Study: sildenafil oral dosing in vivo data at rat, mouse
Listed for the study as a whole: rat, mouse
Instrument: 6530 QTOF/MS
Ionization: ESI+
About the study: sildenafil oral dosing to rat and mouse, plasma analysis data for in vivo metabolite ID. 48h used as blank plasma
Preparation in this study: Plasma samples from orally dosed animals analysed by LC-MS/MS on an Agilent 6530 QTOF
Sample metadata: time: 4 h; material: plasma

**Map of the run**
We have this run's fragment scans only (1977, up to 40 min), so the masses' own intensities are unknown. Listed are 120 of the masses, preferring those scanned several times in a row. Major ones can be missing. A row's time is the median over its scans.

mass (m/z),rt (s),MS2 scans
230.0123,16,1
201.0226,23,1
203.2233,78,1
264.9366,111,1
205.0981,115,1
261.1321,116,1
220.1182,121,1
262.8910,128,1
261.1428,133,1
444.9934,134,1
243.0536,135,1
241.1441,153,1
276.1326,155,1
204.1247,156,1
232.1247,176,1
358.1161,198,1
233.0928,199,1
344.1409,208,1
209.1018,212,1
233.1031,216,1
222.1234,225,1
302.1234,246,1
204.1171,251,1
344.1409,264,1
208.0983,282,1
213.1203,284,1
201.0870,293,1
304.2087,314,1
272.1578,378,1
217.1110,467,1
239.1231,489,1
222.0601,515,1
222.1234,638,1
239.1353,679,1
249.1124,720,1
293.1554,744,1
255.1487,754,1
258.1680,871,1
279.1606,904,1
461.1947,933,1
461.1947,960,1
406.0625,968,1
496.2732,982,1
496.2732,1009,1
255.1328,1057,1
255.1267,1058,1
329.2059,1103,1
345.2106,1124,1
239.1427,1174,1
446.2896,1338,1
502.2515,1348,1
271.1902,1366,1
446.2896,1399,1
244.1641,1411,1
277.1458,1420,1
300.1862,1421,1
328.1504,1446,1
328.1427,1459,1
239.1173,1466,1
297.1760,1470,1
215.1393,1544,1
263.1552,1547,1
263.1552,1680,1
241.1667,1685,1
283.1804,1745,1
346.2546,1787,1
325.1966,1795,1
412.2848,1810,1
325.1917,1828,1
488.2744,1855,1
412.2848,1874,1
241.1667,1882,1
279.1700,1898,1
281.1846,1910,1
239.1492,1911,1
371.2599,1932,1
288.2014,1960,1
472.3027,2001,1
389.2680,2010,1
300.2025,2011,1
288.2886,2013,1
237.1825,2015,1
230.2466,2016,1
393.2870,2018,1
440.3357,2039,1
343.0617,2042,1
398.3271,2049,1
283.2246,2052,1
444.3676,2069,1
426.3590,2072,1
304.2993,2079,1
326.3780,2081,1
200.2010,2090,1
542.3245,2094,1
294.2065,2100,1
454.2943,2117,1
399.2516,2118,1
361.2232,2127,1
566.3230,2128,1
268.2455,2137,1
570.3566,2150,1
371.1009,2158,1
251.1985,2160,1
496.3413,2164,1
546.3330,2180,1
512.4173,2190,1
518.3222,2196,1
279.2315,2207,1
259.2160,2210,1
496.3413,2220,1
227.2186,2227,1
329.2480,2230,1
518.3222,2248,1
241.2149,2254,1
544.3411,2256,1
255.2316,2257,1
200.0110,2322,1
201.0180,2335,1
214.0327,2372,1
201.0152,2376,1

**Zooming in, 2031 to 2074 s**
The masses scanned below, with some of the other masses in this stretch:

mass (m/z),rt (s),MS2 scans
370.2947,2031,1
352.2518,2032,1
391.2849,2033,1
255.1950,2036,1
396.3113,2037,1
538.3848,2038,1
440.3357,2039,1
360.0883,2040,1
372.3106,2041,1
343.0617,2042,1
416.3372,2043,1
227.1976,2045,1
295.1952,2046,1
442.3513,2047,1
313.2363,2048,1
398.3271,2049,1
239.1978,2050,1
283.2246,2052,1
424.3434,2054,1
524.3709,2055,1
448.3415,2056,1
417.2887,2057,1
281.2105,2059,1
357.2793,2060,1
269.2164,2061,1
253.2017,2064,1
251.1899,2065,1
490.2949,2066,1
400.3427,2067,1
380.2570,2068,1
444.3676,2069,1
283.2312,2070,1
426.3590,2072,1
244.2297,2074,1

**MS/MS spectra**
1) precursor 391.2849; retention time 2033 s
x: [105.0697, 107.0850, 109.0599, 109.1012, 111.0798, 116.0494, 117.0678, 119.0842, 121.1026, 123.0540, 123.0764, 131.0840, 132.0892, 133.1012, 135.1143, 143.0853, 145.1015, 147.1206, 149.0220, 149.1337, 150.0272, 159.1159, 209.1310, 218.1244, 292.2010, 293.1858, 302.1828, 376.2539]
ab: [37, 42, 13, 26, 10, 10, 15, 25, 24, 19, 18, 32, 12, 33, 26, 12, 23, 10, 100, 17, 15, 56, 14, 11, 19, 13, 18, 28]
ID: The ion is C24H39O4+. This scan alone may not settle the call.

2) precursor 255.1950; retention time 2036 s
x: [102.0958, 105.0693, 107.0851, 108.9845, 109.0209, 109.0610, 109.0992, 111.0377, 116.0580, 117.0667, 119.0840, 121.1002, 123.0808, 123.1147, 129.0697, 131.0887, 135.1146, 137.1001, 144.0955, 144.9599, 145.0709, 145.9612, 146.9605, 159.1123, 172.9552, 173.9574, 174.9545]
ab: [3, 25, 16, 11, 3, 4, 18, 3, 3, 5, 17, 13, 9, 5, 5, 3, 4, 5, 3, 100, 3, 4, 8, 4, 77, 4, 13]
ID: Best ion formula, uncertain: C15H27O3+. This spectrum alone may not be enough to confirm it. Some main peaks are unassigned, so the spectrum may be mixed.

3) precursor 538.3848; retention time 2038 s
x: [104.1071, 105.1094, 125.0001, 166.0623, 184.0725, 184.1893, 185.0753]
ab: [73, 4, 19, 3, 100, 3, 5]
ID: Fragments are those of a lysophosphatidylcholine. Mass fits LPC 19:0, C27H56NO7P, as [M+H]+.
Peak formulas, by exact mass: 104.1071 = C5H14NO+; 125.0001 = C2H6O4P+; 184.0725 = C5H15NO4P+

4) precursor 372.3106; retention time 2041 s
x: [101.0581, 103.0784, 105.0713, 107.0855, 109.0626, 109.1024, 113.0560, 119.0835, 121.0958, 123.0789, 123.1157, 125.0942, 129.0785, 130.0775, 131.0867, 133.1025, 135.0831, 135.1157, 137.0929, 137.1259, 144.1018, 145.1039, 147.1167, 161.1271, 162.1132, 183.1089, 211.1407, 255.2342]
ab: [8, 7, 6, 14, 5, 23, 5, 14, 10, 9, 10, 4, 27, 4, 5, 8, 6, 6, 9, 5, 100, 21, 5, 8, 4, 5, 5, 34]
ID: The ion is C21H42NO4+. Confidence 0.92.
Peak formulas, by exact mass: 107.0855 = C8H11+; 109.1024 = C8H13+; 123.1157 = C9H15+; 131.0867 = C10H11+; 135.1157 = C10H15+; 144.1018 = C7H14NO2+; 147.1167 = C11H15+; 162.1132 = C7H16NO3+

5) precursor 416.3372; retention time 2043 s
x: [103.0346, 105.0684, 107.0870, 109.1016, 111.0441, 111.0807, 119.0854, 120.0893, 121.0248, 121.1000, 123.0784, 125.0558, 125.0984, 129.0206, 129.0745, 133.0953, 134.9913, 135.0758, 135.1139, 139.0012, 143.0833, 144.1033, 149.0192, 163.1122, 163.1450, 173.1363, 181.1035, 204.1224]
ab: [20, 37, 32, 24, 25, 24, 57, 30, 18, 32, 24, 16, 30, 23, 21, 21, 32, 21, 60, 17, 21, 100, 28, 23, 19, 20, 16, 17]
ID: Best ion formula, uncertain: C23H46NO5+.

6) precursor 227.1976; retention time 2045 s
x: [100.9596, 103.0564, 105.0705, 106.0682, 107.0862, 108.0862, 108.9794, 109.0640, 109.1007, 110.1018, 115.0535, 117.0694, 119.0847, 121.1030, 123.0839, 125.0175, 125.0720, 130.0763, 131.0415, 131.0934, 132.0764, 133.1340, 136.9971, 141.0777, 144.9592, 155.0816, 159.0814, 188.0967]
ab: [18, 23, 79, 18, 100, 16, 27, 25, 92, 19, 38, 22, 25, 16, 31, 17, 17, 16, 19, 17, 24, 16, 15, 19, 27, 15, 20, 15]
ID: Not annotated.

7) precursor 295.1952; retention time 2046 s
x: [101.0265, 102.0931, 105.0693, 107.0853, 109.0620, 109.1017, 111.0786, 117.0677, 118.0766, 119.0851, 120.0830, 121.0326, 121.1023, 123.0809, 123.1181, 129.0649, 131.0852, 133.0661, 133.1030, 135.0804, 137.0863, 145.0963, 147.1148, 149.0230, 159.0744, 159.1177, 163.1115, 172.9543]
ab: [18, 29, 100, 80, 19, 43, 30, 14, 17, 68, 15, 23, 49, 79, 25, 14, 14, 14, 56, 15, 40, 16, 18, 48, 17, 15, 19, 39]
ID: Fragments with one fitting formula: 159.1177 C12H15+, 145.0963 C6H13N2O2+, 131.0852 C10H11+, 123.1181 C9H15+, 121.1023 C9H13+, 119.0851 C9H11+, 109.1017 C8H13+, 107.0853 C8H11+.

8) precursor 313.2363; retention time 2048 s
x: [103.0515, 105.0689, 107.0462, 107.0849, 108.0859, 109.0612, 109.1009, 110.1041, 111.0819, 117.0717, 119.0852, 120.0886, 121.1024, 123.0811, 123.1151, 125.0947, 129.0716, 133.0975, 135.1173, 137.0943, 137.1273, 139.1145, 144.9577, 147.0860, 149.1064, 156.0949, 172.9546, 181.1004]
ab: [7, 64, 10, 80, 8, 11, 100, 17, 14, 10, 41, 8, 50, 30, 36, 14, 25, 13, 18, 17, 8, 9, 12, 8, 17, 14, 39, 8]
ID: Best ion formula, uncertain: C18H33O4+. This scan alone may not settle the call. Confidence 0.75.
Peak formulas, by exact mass: 105.0689 = C8H9+; 107.0849 = C8H11+; 109.1009 = C8H13+; 119.0852 = C9H11+; 121.1024 = C9H13+; 135.1173 = C10H15+

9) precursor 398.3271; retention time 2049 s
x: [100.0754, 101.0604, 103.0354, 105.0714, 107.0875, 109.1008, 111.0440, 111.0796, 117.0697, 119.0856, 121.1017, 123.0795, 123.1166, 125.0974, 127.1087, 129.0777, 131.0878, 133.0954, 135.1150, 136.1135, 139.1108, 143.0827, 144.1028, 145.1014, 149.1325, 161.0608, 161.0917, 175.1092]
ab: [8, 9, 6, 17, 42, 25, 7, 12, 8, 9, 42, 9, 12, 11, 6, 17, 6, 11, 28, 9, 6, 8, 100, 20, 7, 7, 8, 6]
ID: The ion is C23H44NO4+. Confidence 0.99. Likely class: Fatty Acyls.
Peak formulas, by exact mass: 100.0754 = C5H10NO+; 101.0604 = C5H9O2+; 109.1008 = C8H13+; 111.0440 = C6H7O2+; 111.0796 = C7H11O+; 117.0697 = C9H9+; 119.0856 = C9H11+; 121.1017 = C9H13+; 123.1166 = C9H15+; 139.1108 = C9H15O+; 144.1028 = C7H14NO2+; 145.1014 = C11H13+; 149.1325 = C11H17+; 161.0608 = C10H9O2+

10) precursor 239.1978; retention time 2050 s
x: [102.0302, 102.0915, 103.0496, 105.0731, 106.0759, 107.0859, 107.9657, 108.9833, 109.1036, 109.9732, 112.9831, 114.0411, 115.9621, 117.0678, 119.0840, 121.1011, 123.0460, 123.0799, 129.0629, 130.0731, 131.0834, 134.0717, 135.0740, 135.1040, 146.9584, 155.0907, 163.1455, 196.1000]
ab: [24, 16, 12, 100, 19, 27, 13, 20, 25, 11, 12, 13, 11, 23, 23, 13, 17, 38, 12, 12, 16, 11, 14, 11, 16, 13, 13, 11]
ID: No confident match or formula.

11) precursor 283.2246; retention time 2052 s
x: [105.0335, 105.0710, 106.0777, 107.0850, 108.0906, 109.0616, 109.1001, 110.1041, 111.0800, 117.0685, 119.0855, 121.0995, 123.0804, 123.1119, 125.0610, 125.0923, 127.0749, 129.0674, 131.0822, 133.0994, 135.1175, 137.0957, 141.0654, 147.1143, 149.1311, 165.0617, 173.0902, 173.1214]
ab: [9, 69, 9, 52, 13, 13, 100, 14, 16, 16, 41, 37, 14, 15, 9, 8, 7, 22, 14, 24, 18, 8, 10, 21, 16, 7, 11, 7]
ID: No confident match or formula.

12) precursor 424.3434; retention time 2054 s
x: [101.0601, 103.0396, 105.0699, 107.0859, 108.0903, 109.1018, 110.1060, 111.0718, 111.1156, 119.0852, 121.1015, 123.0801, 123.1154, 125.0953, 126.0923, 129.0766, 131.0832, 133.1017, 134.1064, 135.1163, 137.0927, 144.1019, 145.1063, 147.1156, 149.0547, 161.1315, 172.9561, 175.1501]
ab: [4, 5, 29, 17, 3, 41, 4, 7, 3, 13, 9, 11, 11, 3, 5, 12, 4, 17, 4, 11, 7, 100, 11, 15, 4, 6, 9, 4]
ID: The ion is C25H46NO4+. Confidence 1.00.
Peak formulas, by exact mass: 103.0396 = C4H7O3+; 105.0699 = C8H9+; 107.0859 = C8H11+; 109.1018 = C8H13+; 119.0852 = C9H11+; 121.1015 = C9H13+; 126.0923 = C7H12NO+; 133.1017 = C10H13+; 135.1163 = C10H15+; 144.1019 = C7H14NO2+; 147.1156 = C11H15+; 161.1315 = C12H17+

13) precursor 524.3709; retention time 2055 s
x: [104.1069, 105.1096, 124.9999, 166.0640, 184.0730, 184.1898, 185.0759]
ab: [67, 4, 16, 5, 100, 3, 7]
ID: Lipid: LPC 18:0 (C26H54NO7P, [M+H]+).
Peak formulas, by exact mass: 104.1069 = C5H14NO+; 124.9999 = C2H6O4P+; 184.0730 = C5H15NO4P+

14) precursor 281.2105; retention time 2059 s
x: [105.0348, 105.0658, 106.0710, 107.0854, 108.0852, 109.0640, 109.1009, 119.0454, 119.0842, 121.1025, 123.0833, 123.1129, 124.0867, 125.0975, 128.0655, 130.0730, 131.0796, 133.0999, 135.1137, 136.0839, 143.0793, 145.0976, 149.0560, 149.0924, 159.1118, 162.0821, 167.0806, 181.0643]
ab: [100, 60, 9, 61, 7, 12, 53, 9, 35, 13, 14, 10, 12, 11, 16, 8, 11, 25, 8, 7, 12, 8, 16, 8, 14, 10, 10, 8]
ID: Best ion formula, uncertain: C17H29O3+. This ion alone may not settle the call.

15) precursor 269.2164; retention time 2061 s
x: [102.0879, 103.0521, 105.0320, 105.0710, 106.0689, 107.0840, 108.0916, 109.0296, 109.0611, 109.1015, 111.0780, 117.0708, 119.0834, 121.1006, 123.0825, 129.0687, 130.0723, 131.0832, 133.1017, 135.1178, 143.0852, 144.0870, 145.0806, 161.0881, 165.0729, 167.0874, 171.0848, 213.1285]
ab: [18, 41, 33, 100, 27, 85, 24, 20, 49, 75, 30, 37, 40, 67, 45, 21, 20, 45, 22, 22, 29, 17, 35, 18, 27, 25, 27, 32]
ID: Not annotated.

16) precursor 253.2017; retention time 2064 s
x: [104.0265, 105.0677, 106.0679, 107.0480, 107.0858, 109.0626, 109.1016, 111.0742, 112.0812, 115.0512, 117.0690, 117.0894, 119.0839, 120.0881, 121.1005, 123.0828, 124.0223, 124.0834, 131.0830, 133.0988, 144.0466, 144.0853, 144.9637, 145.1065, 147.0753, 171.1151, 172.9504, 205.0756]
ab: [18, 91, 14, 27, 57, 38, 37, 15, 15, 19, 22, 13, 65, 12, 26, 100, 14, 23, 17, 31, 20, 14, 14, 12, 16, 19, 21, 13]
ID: Unknown.

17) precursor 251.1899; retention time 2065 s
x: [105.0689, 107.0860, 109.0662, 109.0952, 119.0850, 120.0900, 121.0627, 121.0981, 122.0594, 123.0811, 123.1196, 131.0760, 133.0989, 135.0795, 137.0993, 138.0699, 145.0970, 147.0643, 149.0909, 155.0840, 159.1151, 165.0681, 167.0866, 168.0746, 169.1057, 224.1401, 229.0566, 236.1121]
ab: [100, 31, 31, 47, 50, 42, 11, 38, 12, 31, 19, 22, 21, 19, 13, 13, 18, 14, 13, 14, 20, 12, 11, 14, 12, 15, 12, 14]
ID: Not annotated.

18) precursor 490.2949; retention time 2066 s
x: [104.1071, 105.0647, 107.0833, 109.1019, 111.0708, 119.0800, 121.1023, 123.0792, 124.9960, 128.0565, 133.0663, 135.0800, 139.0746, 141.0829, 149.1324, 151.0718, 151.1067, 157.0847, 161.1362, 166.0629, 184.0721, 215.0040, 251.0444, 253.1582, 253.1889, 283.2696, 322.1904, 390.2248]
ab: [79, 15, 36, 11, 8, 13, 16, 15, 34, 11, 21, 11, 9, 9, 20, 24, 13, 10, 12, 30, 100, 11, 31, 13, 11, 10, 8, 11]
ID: Fragments are those of a lysophosphatidylcholine. Mass fits LPC 16:3, C24H44NO7P, as [M+H]+.
Peak formulas, by exact mass: 104.1071 = C5H14NO+; 109.1019 = C8H13+; 121.1023 = C9H13+; 135.0800 = C9H11O+; 139.0746 = C8H11O2+; 149.1324 = C11H17+; 157.0847 = C8H13O3+; 166.0629 = C5H13NO3P+; 184.0721 = C5H15NO4P+

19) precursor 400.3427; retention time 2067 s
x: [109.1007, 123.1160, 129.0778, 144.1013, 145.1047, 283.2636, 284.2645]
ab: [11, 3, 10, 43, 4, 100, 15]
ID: Best ion formula, uncertain: C23H46NO4+. Confidence 0.83.
Peak formulas, by exact mass: 109.1007 = C8H13+; 144.1013 = C7H14NO2+; 283.2636 = C18H35O2+

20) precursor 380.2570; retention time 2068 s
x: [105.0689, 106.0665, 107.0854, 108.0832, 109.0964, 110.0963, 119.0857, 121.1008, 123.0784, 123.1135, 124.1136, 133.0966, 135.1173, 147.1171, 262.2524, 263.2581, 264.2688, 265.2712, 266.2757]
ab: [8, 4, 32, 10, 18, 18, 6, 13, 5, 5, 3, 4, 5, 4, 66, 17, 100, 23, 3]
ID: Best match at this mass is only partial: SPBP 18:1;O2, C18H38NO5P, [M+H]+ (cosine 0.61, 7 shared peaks). Fragments with one fitting formula: 121.1008 C9H13+, 119.0857 C9H11+, 110.0963 C7H12N+, 107.0854 C8H11+.

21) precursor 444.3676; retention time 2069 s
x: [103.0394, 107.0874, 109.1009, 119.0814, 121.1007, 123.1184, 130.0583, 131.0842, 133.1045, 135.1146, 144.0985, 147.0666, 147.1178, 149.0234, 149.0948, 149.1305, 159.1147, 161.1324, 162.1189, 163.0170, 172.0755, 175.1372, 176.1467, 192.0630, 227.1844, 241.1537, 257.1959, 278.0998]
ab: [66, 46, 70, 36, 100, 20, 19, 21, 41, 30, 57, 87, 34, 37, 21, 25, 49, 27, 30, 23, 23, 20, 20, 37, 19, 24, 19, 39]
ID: Best ion formula, uncertain: C25H50NO5+. This ion alone may not settle the call. Some main peaks are unassigned, so the spectrum may be mixed.

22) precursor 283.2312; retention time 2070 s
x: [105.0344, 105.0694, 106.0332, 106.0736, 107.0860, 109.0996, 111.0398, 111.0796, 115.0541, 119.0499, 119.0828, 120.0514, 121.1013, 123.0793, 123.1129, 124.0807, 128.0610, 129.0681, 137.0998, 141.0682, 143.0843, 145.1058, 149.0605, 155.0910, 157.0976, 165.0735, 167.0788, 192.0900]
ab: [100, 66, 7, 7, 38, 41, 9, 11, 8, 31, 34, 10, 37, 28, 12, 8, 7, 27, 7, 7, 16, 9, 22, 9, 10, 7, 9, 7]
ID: No annotation.

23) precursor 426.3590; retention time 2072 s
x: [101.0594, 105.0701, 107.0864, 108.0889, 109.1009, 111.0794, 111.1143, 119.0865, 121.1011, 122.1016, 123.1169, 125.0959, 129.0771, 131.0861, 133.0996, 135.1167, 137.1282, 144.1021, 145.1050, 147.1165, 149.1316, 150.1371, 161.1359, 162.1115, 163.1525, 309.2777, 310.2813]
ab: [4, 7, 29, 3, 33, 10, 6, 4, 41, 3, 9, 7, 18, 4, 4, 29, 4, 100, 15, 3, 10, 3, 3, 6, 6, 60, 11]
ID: The ion is C25H48NO4+. Confidence 0.98. Likely class: Fatty Acyls.
Peak formulas, by exact mass: 101.0594 = C5H9O2+; 105.0701 = C8H9+; 107.0864 = C8H11+; 109.1009 = C8H13+; 111.0794 = C7H11O+; 119.0865 = C9H11+; 121.1011 = C9H13+; 123.1169 = C9H15+; 125.0959 = C8H13O+; 135.1167 = C10H15+; 144.1021 = C7H14NO2+; 149.1316 = C11H17+; 162.1115 = C7H16NO3+; 309.2777 = C20H37O2+

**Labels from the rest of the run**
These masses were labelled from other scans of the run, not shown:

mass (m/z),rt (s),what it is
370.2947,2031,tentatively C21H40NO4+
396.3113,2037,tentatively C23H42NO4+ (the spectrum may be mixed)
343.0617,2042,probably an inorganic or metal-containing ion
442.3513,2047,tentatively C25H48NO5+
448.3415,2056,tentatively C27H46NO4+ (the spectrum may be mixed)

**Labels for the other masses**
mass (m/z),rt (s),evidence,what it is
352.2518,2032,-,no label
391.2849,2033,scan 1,probably C24H39O4+
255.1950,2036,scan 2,tentatively C15H27O3+ (the spectrum may be mixed)
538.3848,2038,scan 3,"LPC 19:0, C27H56NO7P [M+H]+"
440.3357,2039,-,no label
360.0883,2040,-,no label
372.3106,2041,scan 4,C21H42NO4+
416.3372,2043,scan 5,tentatively C23H46NO5+
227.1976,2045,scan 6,no label
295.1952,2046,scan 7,no label
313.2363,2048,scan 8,tentatively C18H33O4+
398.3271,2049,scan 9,C23H44NO4+
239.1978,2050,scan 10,no label
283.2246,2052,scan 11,no label
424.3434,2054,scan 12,C25H46NO4+
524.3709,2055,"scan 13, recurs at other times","LPC 18:0, C26H54NO7P [M+H]+ (perhaps background, or a peak's tail)"
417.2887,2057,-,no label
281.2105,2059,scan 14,tentatively C17H29O3+
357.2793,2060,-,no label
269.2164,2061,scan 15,no label
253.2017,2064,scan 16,no label
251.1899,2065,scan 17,no label
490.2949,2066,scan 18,"LPC 16:3, C24H44NO7P [M+H]+"
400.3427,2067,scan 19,tentatively C23H46NO4+
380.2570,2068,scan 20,no label
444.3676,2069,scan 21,tentatively C25H50NO5+ (the spectrum may be mixed)
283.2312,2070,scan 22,no label
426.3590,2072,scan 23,C25H48NO4+
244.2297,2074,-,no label